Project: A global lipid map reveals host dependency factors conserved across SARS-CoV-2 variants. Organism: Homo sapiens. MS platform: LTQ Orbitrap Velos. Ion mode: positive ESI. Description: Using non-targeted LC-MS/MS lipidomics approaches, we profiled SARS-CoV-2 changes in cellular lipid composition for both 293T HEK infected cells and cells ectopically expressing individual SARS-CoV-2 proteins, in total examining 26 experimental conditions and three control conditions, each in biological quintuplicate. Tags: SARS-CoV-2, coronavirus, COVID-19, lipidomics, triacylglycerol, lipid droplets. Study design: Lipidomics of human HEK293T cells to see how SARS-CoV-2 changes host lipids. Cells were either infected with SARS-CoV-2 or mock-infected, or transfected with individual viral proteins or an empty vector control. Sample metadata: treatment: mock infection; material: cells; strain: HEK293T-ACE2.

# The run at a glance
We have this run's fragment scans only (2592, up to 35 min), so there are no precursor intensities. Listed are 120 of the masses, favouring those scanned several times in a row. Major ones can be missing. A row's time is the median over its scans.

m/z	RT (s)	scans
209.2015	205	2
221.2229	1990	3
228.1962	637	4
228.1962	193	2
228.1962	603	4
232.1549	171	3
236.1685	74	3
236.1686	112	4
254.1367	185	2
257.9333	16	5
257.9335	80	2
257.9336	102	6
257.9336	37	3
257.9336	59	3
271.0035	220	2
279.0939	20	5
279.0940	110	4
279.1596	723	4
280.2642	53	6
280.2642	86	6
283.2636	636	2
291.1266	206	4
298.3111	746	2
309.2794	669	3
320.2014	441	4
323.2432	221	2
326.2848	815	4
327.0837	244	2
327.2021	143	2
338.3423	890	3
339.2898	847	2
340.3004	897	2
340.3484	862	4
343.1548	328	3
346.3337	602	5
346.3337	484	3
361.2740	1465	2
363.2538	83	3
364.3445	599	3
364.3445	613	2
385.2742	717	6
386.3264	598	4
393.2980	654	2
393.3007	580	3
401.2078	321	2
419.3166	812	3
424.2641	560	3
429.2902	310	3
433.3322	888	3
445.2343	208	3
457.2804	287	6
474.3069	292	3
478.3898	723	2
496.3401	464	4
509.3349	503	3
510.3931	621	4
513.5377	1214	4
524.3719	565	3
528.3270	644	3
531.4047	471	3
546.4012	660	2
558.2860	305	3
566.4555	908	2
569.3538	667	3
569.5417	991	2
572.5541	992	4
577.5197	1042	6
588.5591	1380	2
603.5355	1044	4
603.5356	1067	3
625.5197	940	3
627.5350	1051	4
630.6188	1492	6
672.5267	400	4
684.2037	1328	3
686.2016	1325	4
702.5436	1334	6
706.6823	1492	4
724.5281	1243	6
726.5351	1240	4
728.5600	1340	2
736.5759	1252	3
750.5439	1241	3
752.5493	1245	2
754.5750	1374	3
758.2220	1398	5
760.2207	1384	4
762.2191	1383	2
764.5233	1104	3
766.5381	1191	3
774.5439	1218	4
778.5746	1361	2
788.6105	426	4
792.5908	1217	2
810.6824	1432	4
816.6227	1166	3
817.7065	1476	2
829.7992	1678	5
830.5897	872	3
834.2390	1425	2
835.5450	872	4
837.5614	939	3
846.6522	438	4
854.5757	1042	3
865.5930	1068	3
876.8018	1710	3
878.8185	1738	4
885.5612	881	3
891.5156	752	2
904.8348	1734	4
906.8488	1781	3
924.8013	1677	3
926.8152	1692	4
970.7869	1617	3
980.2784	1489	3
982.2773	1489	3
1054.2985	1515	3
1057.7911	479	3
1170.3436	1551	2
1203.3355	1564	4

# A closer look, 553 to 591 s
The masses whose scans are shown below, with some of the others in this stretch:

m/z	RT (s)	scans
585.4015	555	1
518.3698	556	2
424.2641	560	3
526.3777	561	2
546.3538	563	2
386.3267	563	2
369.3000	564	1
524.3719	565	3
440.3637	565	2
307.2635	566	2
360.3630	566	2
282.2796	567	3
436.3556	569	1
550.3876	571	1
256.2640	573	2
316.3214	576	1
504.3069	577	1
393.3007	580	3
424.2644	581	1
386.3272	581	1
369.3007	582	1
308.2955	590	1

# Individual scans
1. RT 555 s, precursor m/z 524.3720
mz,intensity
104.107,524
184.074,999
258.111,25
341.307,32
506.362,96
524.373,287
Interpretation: Lipid: LPC 18:0 (C26H54NO7P, [M+H]+).
Fragment ions:
  104.107 = C5H14NO+
  184.074 = C5H15NO4P+
  506.362 = C26H53NO6P+
  524.373 = precursor

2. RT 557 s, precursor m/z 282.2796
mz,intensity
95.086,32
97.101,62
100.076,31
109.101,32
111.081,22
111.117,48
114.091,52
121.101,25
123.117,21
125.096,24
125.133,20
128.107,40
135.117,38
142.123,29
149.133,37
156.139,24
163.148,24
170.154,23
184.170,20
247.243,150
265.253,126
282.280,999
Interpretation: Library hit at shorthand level: FA 18:1 amide | C18H35NO | [M+H]+.
Fragment ions:
  95.086 = C7H11+
  97.101 = C7H13+
  100.076 = C5H10NO+
  109.101 = C8H13+
  111.081 = C7H11O+
  111.117 = C8H15+
  114.091 = C6H12NO+
  121.101 = C9H13+
  123.117 = C9H15+
  125.096 = C8H13O+
  125.133 = C9H17+
  128.107 = C7H14NO+
  135.117 = C10H15+
  142.123 = C8H16NO+
  149.133 = C11H17+
  156.139 = C9H18NO+
  170.154 = C10H20NO+
  184.170 = C11H22NO+
  247.243 = C18H31+
  265.253 = C18H33O+
  282.280 = precursor

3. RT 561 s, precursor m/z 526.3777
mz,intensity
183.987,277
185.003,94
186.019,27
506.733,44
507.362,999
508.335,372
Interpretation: Ion formula probably C26H55NO7P+. What was isolated is the M+2 isotope of that ion.

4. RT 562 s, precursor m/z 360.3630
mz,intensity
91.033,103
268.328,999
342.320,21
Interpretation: Ion formula probably C25H46N+. Much of the strong signal is not assigned to this ion.

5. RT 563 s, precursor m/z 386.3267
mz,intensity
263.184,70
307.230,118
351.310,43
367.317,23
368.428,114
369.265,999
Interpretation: Ion formula probably C22H44NO4+. Much of the strong signal is not assigned to this ion.

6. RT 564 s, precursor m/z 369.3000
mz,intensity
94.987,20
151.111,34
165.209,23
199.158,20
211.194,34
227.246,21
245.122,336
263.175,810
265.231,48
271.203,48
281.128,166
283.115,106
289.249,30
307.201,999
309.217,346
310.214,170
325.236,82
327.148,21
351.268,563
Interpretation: The ion is C22H41O4+. This scan alone may not settle the call. Much of the strong signal is not assigned to this ion.

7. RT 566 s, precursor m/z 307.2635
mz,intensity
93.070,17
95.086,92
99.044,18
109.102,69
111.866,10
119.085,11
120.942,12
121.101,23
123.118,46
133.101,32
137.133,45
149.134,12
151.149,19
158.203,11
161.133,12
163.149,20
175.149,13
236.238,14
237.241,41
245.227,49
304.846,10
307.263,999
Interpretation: The ion is C20H35O2+. (p = 1.00).
Fragment ions:
  93.070 = C7H9+
  95.086 = C7H11+
  99.044 = C5H7O2+
  109.102 = C8H13+
  119.085 = C9H11+
  121.101 = C9H13+
  123.118 = C9H15+
  133.101 = C10H13+
  137.133 = C10H17+
  149.134 = C11H17+
  151.149 = C11H19+
  161.133 = C12H17+
  163.149 = C12H19+
  175.149 = C13H19+
  245.227 = C18H29+
  307.263 = precursor

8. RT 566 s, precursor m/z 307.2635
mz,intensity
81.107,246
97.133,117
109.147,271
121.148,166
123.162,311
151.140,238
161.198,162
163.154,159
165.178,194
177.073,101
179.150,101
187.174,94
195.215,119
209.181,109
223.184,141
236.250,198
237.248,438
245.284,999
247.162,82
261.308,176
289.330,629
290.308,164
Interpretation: Ion formula probably C20H35O2+. Much of the strong signal is not assigned to this ion.

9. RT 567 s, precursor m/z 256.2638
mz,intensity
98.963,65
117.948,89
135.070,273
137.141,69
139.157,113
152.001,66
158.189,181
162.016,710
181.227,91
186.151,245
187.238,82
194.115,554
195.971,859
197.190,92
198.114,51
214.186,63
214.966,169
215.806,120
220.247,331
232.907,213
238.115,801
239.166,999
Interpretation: Ion formula probably C16H34NO+. Much of the strong signal is not assigned to this ion.

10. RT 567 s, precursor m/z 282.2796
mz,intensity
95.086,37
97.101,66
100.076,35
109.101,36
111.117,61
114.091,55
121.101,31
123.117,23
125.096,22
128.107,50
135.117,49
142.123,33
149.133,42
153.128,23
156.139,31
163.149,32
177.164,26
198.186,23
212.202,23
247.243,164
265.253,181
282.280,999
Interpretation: Tentatively the lipid FA 18:1 amide (C18H35NO, [M+H]+). (p = 0.61).
Fragment ions:
  95.086 = C7H11+
  97.101 = C7H13+
  100.076 = C5H10NO+
  109.101 = C8H13+
  111.117 = C8H15+
  114.091 = C6H12NO+
  121.101 = C9H13+
  123.117 = C9H15+
  125.096 = C8H13O+
  128.107 = C7H14NO+
  135.117 = C10H15+
  142.123 = C8H16NO+
  149.133 = C11H17+
  153.128 = C10H17O+
  156.139 = C9H18NO+
  198.186 = C12H24NO+
  212.202 = C13H26NO+
  247.243 = C18H31+
  265.253 = C18H33O+
  282.280 = precursor

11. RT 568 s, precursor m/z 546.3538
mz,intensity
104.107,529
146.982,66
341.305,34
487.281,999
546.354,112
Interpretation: This mass peaks at the same time as that of scan 1, and the two masses fit one molecule, C26H54NO7P, as [M+H]+ there and [M+Na]+ here. Probably LPC 18:0, C26H54NO7P, as [M+Na]+. (p = 0.70).
Fragment ions:
  104.107 = C5H14NO+
  146.982 = C2H5NaO4P+
  487.281 = C23H45NaO7P+
  546.354 = precursor

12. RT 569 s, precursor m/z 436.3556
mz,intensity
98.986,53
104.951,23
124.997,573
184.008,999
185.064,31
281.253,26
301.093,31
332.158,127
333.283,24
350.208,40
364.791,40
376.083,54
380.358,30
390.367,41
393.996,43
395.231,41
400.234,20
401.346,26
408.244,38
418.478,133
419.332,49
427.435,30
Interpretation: The ion is C23H51NO4P+. This scan alone may not settle the call.

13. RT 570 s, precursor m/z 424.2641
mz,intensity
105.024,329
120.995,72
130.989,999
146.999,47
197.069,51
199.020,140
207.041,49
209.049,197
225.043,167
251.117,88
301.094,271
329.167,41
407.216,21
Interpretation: The ion is C30H34NO+. This scan alone may not settle the call. Much of the strong signal is not assigned to this ion.

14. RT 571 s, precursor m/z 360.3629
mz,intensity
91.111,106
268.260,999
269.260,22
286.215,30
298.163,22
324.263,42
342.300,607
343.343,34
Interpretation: Ion formula probably C25H46N+. Much of the strong signal is not assigned to this ion.

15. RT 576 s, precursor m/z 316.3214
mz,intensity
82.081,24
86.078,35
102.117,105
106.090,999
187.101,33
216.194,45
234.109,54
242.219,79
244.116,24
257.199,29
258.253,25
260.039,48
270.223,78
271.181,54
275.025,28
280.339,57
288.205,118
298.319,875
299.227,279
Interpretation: Ion formula probably C19H42NO2+. Much of the strong signal is not assigned to this ion.

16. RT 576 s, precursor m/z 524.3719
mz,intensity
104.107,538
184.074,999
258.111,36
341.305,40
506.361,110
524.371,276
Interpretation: Level 3: LPC 18:0 | C26H54NO7P | [M+H]+.
Fragment ions:
  104.107 = C5H14NO+
  184.074 = C5H15NO4P+
  506.361 = C26H53NO6P+
  524.371 = precursor

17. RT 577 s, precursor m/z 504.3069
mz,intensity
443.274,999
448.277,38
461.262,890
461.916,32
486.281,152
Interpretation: Ion formula probably C23H48NNaO7P+. This scan alone may not settle the call.

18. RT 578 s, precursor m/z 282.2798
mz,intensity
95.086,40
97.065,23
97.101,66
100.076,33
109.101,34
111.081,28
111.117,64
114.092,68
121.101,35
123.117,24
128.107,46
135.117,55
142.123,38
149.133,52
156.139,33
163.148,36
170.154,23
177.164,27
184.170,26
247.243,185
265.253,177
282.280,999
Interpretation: FA 18:1 amide, C18H35NO, [M+H]+ (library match). Class: fatty acid amide.
Fragment ions:
  95.086 = C7H11+
  97.065 = C6H9O+
  97.101 = C7H13+
  100.076 = C5H10NO+
  109.101 = C8H13+
  111.081 = C7H11O+
  111.117 = C8H15+
  114.092 = C6H12NO+
  121.101 = C9H13+
  123.117 = C9H15+
  128.107 = C7H14NO+
  135.117 = C10H15+
  142.123 = C8H16NO+
  149.133 = C11H17+
  156.139 = C9H18NO+
  170.154 = C10H20NO+
  184.170 = C11H22NO+
  247.243 = C18H31+
  265.253 = C18H33O+
  282.280 = precursor

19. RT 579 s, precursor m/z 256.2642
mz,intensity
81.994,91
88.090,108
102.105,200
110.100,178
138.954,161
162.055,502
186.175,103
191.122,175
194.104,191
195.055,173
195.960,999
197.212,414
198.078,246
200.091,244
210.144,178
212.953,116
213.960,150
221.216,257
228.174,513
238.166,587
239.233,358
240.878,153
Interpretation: Ion formula probably C16H34NO+. This scan alone may not settle the call. Much of the strong signal is not assigned to this ion.

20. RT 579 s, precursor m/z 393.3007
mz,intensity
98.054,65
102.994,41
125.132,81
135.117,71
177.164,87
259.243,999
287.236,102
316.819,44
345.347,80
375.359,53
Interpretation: Ion formula probably C24H41O4+. This scan alone may not settle the call. (p = 0.85).
Fragment ions:
  125.132 = C9H17+
  135.117 = C10H15+
  177.164 = C13H21+
  259.243 = C19H31+

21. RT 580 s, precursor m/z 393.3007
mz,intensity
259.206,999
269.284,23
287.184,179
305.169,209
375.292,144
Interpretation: Ion formula probably C24H41O4+. (p = 0.87).
Fragment ions:
  259.206 = C18H27O+

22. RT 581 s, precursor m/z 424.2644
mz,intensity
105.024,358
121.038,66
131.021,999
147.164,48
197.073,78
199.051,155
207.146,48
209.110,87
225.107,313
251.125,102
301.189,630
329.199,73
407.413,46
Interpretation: The ion is C30H34NO+. This scan alone may not settle the call. Much of the strong signal is not assigned to this ion.

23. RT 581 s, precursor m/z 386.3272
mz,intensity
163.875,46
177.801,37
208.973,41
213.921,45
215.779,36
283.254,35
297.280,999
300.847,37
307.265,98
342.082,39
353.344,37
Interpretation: The ion is C22H44NO4+. (p = 1.00).
Fragment ions:
  297.280 = C19H37O2+

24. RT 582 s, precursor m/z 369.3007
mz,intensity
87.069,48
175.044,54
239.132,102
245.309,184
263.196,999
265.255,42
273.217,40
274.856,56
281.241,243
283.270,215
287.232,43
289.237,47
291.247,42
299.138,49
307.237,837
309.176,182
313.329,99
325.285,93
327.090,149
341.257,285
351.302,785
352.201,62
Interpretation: Ion formula probably C22H41O4+. This scan alone may not settle the call. Much of the strong signal is not assigned to this ion.

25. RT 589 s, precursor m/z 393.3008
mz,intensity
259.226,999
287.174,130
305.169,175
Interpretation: The ion is C24H41O4+. This scan alone may not settle the call.

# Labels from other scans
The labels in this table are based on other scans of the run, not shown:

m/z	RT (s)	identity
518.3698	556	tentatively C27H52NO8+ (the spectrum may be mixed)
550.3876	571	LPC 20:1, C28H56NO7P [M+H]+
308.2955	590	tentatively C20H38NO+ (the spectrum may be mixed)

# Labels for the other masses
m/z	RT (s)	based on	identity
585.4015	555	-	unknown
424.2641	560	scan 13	probably C30H34NO+ (the spectrum may be mixed)
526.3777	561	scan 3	perhaps an isotope peak of C26H55NO7P+
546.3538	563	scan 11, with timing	probably [M+Na]+ of the molecule that gives 524.3719 (LPC 18:0)
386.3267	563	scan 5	tentatively C22H44NO4+ (the spectrum may be mixed)
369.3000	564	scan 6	probably C22H41O4+ (the spectrum may be mixed)
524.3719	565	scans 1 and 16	LPC 18:0, C26H54NO7P [M+H]+
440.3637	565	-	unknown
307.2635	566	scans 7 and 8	C20H35O2+
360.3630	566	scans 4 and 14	tentatively C25H46N+ (the spectrum may be mixed)
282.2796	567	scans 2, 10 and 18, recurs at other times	putatively FA 18:1 amide, C18H35NO [M+H]+, usually a lab contaminant (perhaps background, or a peak's tail)
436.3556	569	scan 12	probably C23H51NO4P+
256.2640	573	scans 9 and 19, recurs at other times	tentatively C16H34NO+ (the spectrum may be mixed) (perhaps background, or a peak's tail)
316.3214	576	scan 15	tentatively C19H42NO2+ (the spectrum may be mixed)
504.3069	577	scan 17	tentatively C23H48NNaO7P+
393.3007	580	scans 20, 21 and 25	tentatively C24H41O4+
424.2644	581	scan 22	probably C30H34NO+ (the spectrum may be mixed)
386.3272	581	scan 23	C22H44NO4+
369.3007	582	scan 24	tentatively C22H41O4+ (the spectrum may be mixed)

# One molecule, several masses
- At 565 s, 2 masses probably come from one molecule, LPC 18:0 (C26H54NO7P): 524.3719 [M+H]+ and 546.3538 [M+Na]+.